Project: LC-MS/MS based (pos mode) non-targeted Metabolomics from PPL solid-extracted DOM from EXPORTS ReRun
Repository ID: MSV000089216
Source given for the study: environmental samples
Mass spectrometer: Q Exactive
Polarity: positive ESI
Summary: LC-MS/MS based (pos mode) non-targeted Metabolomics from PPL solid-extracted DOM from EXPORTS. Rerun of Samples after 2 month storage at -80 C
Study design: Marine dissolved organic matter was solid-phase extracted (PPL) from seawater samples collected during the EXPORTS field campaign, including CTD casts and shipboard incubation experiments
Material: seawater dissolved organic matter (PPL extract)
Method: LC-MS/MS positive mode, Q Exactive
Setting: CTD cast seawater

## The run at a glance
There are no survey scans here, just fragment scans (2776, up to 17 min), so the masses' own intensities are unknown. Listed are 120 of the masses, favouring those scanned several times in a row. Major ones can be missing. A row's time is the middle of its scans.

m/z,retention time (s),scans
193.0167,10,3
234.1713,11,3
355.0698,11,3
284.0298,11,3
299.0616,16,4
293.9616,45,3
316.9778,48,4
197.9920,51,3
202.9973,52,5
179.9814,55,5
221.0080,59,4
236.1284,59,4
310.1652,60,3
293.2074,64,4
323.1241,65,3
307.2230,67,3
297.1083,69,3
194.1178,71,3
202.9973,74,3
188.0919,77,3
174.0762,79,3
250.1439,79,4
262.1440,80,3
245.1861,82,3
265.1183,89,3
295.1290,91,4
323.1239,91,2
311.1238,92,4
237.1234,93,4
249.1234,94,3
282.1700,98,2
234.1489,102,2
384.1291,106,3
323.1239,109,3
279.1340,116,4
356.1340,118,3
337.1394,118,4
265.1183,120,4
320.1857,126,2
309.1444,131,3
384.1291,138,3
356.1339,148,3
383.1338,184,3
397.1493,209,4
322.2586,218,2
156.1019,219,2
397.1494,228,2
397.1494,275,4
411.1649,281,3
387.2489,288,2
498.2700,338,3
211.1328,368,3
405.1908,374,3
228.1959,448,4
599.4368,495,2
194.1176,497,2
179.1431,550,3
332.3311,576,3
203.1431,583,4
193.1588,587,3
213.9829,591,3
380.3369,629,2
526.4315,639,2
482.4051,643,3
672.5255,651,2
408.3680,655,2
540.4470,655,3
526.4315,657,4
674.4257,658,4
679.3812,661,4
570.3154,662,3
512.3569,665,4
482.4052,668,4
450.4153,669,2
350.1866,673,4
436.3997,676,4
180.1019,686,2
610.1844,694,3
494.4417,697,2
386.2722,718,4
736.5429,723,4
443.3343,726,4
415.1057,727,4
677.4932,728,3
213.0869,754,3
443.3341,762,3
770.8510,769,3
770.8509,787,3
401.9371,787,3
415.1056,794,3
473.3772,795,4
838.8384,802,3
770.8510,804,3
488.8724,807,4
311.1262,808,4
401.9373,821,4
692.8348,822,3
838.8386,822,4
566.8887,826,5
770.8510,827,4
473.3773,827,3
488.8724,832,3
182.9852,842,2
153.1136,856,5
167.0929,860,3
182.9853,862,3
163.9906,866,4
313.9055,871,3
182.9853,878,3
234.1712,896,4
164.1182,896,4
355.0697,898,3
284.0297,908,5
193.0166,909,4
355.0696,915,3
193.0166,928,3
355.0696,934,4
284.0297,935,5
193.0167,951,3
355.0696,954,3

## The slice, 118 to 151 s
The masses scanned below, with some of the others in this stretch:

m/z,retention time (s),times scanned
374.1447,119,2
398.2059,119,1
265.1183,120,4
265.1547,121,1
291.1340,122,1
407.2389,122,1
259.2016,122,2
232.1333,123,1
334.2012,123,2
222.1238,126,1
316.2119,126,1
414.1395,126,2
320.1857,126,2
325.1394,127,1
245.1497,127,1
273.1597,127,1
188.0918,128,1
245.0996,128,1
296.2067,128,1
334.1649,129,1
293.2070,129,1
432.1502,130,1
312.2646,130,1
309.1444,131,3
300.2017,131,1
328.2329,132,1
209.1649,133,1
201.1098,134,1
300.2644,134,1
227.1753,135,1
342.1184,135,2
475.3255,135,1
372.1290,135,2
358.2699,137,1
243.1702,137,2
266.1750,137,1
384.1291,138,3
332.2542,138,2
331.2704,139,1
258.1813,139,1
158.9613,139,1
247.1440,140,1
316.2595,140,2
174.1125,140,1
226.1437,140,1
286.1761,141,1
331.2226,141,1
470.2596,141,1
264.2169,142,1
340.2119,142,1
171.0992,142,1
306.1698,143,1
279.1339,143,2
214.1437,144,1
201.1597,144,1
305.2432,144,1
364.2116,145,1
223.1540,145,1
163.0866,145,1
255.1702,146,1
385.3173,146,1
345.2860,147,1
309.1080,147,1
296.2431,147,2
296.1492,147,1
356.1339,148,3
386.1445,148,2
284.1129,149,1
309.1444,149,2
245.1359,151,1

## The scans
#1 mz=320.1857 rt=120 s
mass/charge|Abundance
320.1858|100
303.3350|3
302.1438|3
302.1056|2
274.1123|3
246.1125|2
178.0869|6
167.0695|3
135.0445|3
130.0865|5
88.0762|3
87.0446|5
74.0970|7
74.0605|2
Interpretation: Likely formula C18H25NO4 ([M+H]+, ion C18H26NO4+). Confidence 0.72.
Fragment ions: 74.0605: C3H8NO+ | 74.0970: C4H12N+ | 87.0446: C4H7O2+ | 88.0762: C4H10NO+ | 130.0865: C6H12NO2+ | 135.0445: C8H7O2+ | 178.0869: C10H12NO2+ | 246.1125: C14H16NO3+ (loss of C4H10O) | 320.1858: C18H26NO4+ precursor

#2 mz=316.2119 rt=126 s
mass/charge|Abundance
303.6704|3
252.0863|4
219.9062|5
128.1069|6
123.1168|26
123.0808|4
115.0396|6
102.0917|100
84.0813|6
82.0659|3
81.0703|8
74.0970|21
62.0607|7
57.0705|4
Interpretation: Likely formula C16H29NO5 ([M+H]+, ion C16H30NO5+). Confidence 0.87.
Fragment ions: 62.0607: C2H8NO+ | 74.0970: C4H12N+ | 81.0703: C6H9+ | 84.0813: C5H10N+ | 102.0917: C5H12NO+ | 115.0396: C5H7O3+ | 123.1168: C9H15+ | 128.1069: C7H14NO+
Possible structures for C16H29NO5 [M+H]+ (probability): COC(=O)CCC(=O)OCCN1C(C)(C)CC(O)CC1(C)C 11% | CC1(C)CC(OC(=O)CCCC(=O)O)CC(C)(C)N1CCO (in silico) 3% | COC(=O)CCC(=O)OC1CC(C)(C)N(CCO)C(C)(C)C1 (in silico) 3% | something else 83%

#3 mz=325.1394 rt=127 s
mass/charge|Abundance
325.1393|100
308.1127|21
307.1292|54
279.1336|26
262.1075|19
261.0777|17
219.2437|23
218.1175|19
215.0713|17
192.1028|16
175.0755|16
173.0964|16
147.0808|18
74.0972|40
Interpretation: Ion formula probably C15H21N2O6+. A better scan would help confirm this. Confidence 0.87.
Fragment ions: 74.0972: C4H12N+ | 147.0808: C10H11O+ | 173.0964: C12H13O+ | 175.0755: C11H11O2+ | 192.1028: C11H14NO2+ | 215.0713: C13H11O3+ | 218.1175: C13H16NO2+ | 262.1075: C14H16NO4+ (loss of CH5NO2) | 307.1292: C15H19N2O5+ (loss of H2O) | 325.1393: C15H21N2O6+ precursor

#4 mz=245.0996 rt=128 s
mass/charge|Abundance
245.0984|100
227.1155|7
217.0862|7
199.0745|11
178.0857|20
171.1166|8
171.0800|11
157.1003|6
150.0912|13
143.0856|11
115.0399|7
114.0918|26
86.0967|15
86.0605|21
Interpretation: Small ions: 143.0856 C11H11+, 114.0918 C6H12NO+, 86.0967 C5H12N+, 86.0605 C4H8NO+.

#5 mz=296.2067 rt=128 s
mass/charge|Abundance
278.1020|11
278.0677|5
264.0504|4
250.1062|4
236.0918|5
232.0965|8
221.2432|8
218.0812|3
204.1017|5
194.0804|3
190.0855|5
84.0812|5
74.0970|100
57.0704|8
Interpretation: Ranked ion formulas (unconfirmed): C13H30NO6+, score 0.30. Small ions: 84.0812 C5H10N+, 74.0970 C4H12N+, 57.0704 C4H9+.

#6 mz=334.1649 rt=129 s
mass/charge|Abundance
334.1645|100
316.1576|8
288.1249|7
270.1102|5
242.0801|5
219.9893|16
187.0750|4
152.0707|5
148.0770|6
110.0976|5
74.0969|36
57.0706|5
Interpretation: Ion formula probably C18H24NO5+. Confidence 0.74.
Fragment ions: 57.0706: C4H9+ | 74.0969: C4H12N+ | 110.0976: C7H12N+ | 148.0770: C9H10NO+ | 152.0707: C8H10NO2+ | 187.0750: C12H11O2+ | 288.1249: C16H18NO4+ (loss of C2H6O) | 334.1645: C18H24NO5+ precursor
Possible structures for C18H23NO5 [M+H]+ (probability): CCN(CC)Cc1c(O)ccc2c(C)c(CC(=O)OC)c(=O)oc12 14% | CCOC(=O)c1c(C)oc2ccc(OCC(=O)N(CC)CC)cc12 4% | something else 82%

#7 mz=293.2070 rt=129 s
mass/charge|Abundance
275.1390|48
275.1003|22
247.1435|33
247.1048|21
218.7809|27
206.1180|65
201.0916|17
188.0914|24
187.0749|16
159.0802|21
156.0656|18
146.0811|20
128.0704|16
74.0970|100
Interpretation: Small ions: 74.0970 C4H12N+.

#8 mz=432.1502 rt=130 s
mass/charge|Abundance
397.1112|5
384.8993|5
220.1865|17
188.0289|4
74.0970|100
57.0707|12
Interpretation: Ranked ion formulas (unconfirmed): C18H26NO11+, score 0.25. Small ions: 74.0970 C4H12N+.

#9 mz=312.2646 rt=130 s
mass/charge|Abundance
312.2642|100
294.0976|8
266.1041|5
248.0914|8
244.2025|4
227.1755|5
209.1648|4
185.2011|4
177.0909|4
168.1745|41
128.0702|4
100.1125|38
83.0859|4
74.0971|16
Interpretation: Ion formula probably C17H34N3O2+. Confidence 0.82.
Fragment ions: 74.0971: C4H12N+ | 83.0859: C6H11+ | 100.1125: C6H14N+ | 128.0702: C6H10NO2+ | 168.1745: C11H22N+ | 185.2011: C11H25N2+ | 209.1648: C12H21N2O+ | 227.1755: C12H23N2O2+ (loss of C5H11N) | 244.2025: C12H26N3O2+ (loss of C5H8) | 312.2642: C17H34N3O2+ precursor

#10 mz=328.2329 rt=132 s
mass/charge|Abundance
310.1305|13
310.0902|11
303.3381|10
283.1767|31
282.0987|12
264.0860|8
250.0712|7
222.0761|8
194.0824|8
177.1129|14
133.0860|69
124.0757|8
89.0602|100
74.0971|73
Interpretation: Ion formula probably C14H34NO7+. Confidence 0.78.
Fragment ions: 89.0602: C4H9O2+ | 133.0860: C6H13O3+ | 177.1129: C8H17O4+ | 283.1767: C12H27O7+ (loss of C2H7N)

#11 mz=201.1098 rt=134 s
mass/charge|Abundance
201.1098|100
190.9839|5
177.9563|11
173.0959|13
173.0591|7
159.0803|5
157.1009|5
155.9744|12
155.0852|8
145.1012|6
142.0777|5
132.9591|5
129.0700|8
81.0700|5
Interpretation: Ion formula C8H18NaO4+; adduct and structure open. Another ion of the same compound would help confirm this.

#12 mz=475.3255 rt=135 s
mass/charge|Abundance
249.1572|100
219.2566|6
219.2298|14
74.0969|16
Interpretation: Ion formula probably C24H44N4NaO4+. Another ion of the same compound would help confirm this. Confidence 0.89.
Fragment ions: 74.0969: C4H12N+

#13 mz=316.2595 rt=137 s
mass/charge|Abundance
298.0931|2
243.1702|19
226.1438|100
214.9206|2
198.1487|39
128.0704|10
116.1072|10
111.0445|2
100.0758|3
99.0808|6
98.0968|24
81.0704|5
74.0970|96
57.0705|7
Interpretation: Ion formula probably C16H34N3O3+. Another ion of the same compound would help confirm this. Confidence 0.54.
Fragment ions: 57.0705: C4H9+ | 74.0970: C4H12N+ | 81.0704: C6H9+ | 98.0968: C6H12N+ | 99.0808: C6H11O+ | 116.1072: C6H14NO+ | 128.0704: C6H10NO2+ | 198.1487: C11H20NO2+ | 243.1702: C12H23N2O3+ (loss of C4H11N)

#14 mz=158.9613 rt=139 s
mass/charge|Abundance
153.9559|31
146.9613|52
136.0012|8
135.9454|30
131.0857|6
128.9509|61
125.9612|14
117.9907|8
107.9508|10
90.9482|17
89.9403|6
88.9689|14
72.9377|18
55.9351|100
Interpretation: Likely salt cluster ion. Confidence 0.80.

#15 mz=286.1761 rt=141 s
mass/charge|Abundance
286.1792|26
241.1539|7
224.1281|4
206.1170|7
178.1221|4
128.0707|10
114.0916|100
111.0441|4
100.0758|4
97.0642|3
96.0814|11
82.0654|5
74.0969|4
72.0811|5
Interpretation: Ion formula C13H24N3O4+; adduct and structure open. A better scan would help confirm this. Confidence 0.95.
Fragment ions: 72.0811: C4H10N+ | 82.0654: C5H8N+ | 96.0814: C6H10N+ | 100.0758: C5H10NO+ | 114.0916: C6H12NO+ | 128.0707: C6H10NO2+ | 286.1792: C13H24N3O4+ precursor

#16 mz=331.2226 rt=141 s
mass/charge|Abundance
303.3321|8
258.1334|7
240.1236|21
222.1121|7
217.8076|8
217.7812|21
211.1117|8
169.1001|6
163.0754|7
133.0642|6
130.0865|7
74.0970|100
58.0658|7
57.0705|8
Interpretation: Ranked ion formulas (unconfirmed): C16H31N2O5+, score 0.11. Small ions: 130.0865 C6H12NO2+, 74.0970 C4H12N+, 57.0705 C4H9+.

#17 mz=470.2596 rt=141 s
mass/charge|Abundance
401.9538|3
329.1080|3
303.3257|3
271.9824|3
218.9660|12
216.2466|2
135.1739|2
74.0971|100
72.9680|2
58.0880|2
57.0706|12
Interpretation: Ranked ion formulas (unconfirmed): C20H40NO11+, score 0.33. Small ions: 74.0971 C4H12N+.

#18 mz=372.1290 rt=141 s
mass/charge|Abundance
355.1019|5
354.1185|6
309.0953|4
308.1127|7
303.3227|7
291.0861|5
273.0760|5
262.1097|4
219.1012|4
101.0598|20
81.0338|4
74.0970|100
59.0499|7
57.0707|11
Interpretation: Ion formula probably C16H22NO9+. Confidence 0.68.
Fragment ions: 57.0707: C4H9+ | 59.0499: C3H7O+ | 74.0970: C4H12N+ | 101.0598: C5H9O2+ | 273.0760: C15H13O5+ | 354.1185: C16H20NO8+ (loss of H2O)

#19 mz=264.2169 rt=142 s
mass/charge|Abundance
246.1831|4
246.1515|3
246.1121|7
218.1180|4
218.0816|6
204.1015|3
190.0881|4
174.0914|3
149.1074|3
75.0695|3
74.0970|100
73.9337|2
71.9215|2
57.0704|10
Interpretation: Ion formula probably C13H30NO4+. Confidence 0.72.
Fragment ions: 57.0704: C4H9+ | 74.0970: C4H12N+

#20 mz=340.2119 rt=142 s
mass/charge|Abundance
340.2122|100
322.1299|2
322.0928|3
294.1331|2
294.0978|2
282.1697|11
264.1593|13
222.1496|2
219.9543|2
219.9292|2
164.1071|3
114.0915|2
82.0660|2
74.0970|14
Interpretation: Ion formula probably C18H30NO5+. Confidence 0.76.
Fragment ions: 74.0970: C4H12N+ | 82.0660: C5H8N+ | 114.0915: C6H12NO+ | 164.1071: C10H14NO+ | 222.1496: C13H20NO2+ | 264.1593: C15H22NO3+ (loss of C3H8O2) | 340.2122: C18H30NO5+ precursor

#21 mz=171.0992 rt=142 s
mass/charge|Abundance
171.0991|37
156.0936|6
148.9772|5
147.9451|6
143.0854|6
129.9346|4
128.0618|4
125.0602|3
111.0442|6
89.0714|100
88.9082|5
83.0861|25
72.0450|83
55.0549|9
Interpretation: Small ions: 111.0442 C6H7O2+.

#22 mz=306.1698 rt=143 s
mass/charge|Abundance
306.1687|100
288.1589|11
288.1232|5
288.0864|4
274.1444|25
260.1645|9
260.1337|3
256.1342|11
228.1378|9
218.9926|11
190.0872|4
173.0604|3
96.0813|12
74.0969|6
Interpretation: Mass differences fit CH4O to 274.1444, CH2O2 to 260.1645. Small ions: 96.0813 C6H10N+, 74.0969 C4H12N+.

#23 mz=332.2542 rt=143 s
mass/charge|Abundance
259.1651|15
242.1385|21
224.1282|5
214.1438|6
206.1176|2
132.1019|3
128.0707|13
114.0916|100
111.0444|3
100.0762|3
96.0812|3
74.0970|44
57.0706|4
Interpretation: Ion formula probably C16H34N3O4+. Confidence 0.61.
Fragment ions: 57.0706: C4H9+ | 74.0970: C4H12N+ | 114.0916: C6H12NO+ | 128.0707: C6H10NO2+ | 214.1438: C11H20NO3+ | 259.1651: C12H23N2O4+ (loss of C4H11N)

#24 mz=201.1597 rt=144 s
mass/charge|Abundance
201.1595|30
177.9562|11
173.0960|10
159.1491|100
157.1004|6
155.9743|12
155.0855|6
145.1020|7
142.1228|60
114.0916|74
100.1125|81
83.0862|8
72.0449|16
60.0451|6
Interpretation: Tentatively N,n'-diacetyl-1,6-diaminohexane, CC(=O)NCCCCCCNC(C)=O (C10H20N2O2, [M+H]+). Confidence 0.58. Class: Carboxylic acids and derivatives.
Fragment ions: 60.0451: C2H6NO+ | 72.0449: C3H6NO+ | 83.0862: C6H11+ | 100.1125: C6H14N+ | 114.0916: C6H12NO+ (loss of C4H9NO) | 142.1228: C8H16NO+ (loss of C2H5NO) | 159.1491: C8H19N2O+ (loss of C2H2O) | 201.1595: C10H21N2O2+ precursor
Possible structures for C10H20N2O2 [M+H]+ (probability): N,n'-diacetyl-1,6-diaminohexane, CC(=O)NCCCCCCNC(C)=O 58% | something else 42%

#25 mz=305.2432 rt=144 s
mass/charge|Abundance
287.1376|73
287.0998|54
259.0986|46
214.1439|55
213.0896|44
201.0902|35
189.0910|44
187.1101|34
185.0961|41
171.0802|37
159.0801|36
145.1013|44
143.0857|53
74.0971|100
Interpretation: Ion formula probably C15H33N2O4+. A better scan would help confirm this.

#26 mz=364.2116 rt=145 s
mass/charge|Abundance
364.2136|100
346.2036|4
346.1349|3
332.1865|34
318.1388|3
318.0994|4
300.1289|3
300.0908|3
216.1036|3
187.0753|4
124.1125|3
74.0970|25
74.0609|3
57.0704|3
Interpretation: Ion formula probably C20H30NO5+. Confidence 0.75.
Fragment ions: 57.0704: C4H9+ | 74.0609: C3H8NO+ | 74.0970: C4H12N+ | 124.1125: C8H14N+ | 187.0753: C12H11O2+ | 332.1865: C19H26NO4+ (loss of CH4O) | 364.2136: C20H30NO5+ precursor

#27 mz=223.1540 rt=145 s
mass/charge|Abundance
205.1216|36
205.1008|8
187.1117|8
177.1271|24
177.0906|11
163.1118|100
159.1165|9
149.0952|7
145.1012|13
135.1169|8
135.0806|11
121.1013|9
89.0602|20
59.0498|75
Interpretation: Ion formula C10H23O5+; adduct and structure open. A better scan would help confirm this.

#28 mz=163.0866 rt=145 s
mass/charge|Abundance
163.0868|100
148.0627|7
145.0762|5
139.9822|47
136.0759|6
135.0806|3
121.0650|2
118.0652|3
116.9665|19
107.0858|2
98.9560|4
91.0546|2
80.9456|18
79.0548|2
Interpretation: Ion formula probably C9H11N2O+.

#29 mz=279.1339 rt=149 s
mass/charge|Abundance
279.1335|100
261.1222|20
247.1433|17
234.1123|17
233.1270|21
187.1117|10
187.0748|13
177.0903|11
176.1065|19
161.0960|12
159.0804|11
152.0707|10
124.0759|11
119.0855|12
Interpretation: Ion formula probably C14H19N2O4+. A better scan would help confirm this. Confidence 0.82.
Fragment ions: 119.0855: C9H11+ | 124.0759: C7H10NO+ | 152.0707: C8H10NO2+ | 159.0804: C11H11O+ | 161.0960: C11H13O+ | 187.1117: C13H15O+ (loss of CH4N2O3) | 234.1123: C13H16NO3+ (loss of CH3NO) | 279.1335: C14H19N2O4+ precursor

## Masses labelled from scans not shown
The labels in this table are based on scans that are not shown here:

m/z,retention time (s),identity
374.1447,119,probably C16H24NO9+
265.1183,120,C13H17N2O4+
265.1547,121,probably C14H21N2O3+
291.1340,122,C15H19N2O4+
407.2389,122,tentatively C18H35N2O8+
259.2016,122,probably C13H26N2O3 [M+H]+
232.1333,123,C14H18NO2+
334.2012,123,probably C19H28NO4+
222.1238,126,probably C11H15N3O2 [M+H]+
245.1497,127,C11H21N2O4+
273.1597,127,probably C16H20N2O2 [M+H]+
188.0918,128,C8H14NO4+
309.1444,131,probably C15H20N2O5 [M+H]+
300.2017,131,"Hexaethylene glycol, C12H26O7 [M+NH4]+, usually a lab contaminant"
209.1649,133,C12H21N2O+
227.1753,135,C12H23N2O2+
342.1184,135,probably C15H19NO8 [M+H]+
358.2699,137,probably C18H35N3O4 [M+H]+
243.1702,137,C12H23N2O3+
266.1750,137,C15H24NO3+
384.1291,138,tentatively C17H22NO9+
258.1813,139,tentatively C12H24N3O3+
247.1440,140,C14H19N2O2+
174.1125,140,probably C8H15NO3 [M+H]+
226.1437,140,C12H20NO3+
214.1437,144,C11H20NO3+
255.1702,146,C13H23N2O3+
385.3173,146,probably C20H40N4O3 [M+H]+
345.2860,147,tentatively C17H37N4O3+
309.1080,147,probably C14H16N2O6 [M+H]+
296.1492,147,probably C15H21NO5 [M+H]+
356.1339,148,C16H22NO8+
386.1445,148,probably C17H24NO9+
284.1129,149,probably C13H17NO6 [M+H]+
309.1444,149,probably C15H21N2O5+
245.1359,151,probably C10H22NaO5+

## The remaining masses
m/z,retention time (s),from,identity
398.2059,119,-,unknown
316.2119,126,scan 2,probably C16H29NO5 [M+H]+
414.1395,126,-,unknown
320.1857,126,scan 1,probably C18H25NO4 [M+H]+
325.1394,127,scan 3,tentatively C15H21N2O6+
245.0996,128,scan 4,unknown
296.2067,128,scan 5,unknown
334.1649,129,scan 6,tentatively C18H24NO5+
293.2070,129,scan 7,unknown
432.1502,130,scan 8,unknown
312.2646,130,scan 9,tentatively C17H34N3O2+
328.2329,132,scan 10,"tentatively C14H34NO7+, in a PEG-type series, so probably a contaminant"
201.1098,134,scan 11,probably C8H18NaO4+
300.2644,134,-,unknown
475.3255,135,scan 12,tentatively C24H44N4NaO4+
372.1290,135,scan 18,tentatively C16H22NO9+
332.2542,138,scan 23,tentatively C16H34N3O4+
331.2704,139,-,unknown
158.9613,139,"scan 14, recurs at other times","probably a salt cluster ion (perhaps background, or a peak's tail)"
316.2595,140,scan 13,tentatively C16H34N3O3+
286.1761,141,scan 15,probably C13H24N3O4+
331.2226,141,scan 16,unknown
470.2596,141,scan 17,unknown
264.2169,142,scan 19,tentatively C13H30NO4+
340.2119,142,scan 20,tentatively C18H30NO5+
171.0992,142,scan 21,unknown
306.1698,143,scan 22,unknown
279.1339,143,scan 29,tentatively C14H19N2O4+
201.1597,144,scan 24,"tentatively N,n'-diacetyl-1,6-diaminohexane, C10H20N2O2 [M+H]+"
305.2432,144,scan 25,tentatively C15H33N2O4+
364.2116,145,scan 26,tentatively C20H30NO5+
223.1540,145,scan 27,probably C10H23O5+
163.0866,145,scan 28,tentatively C9H11N2O+
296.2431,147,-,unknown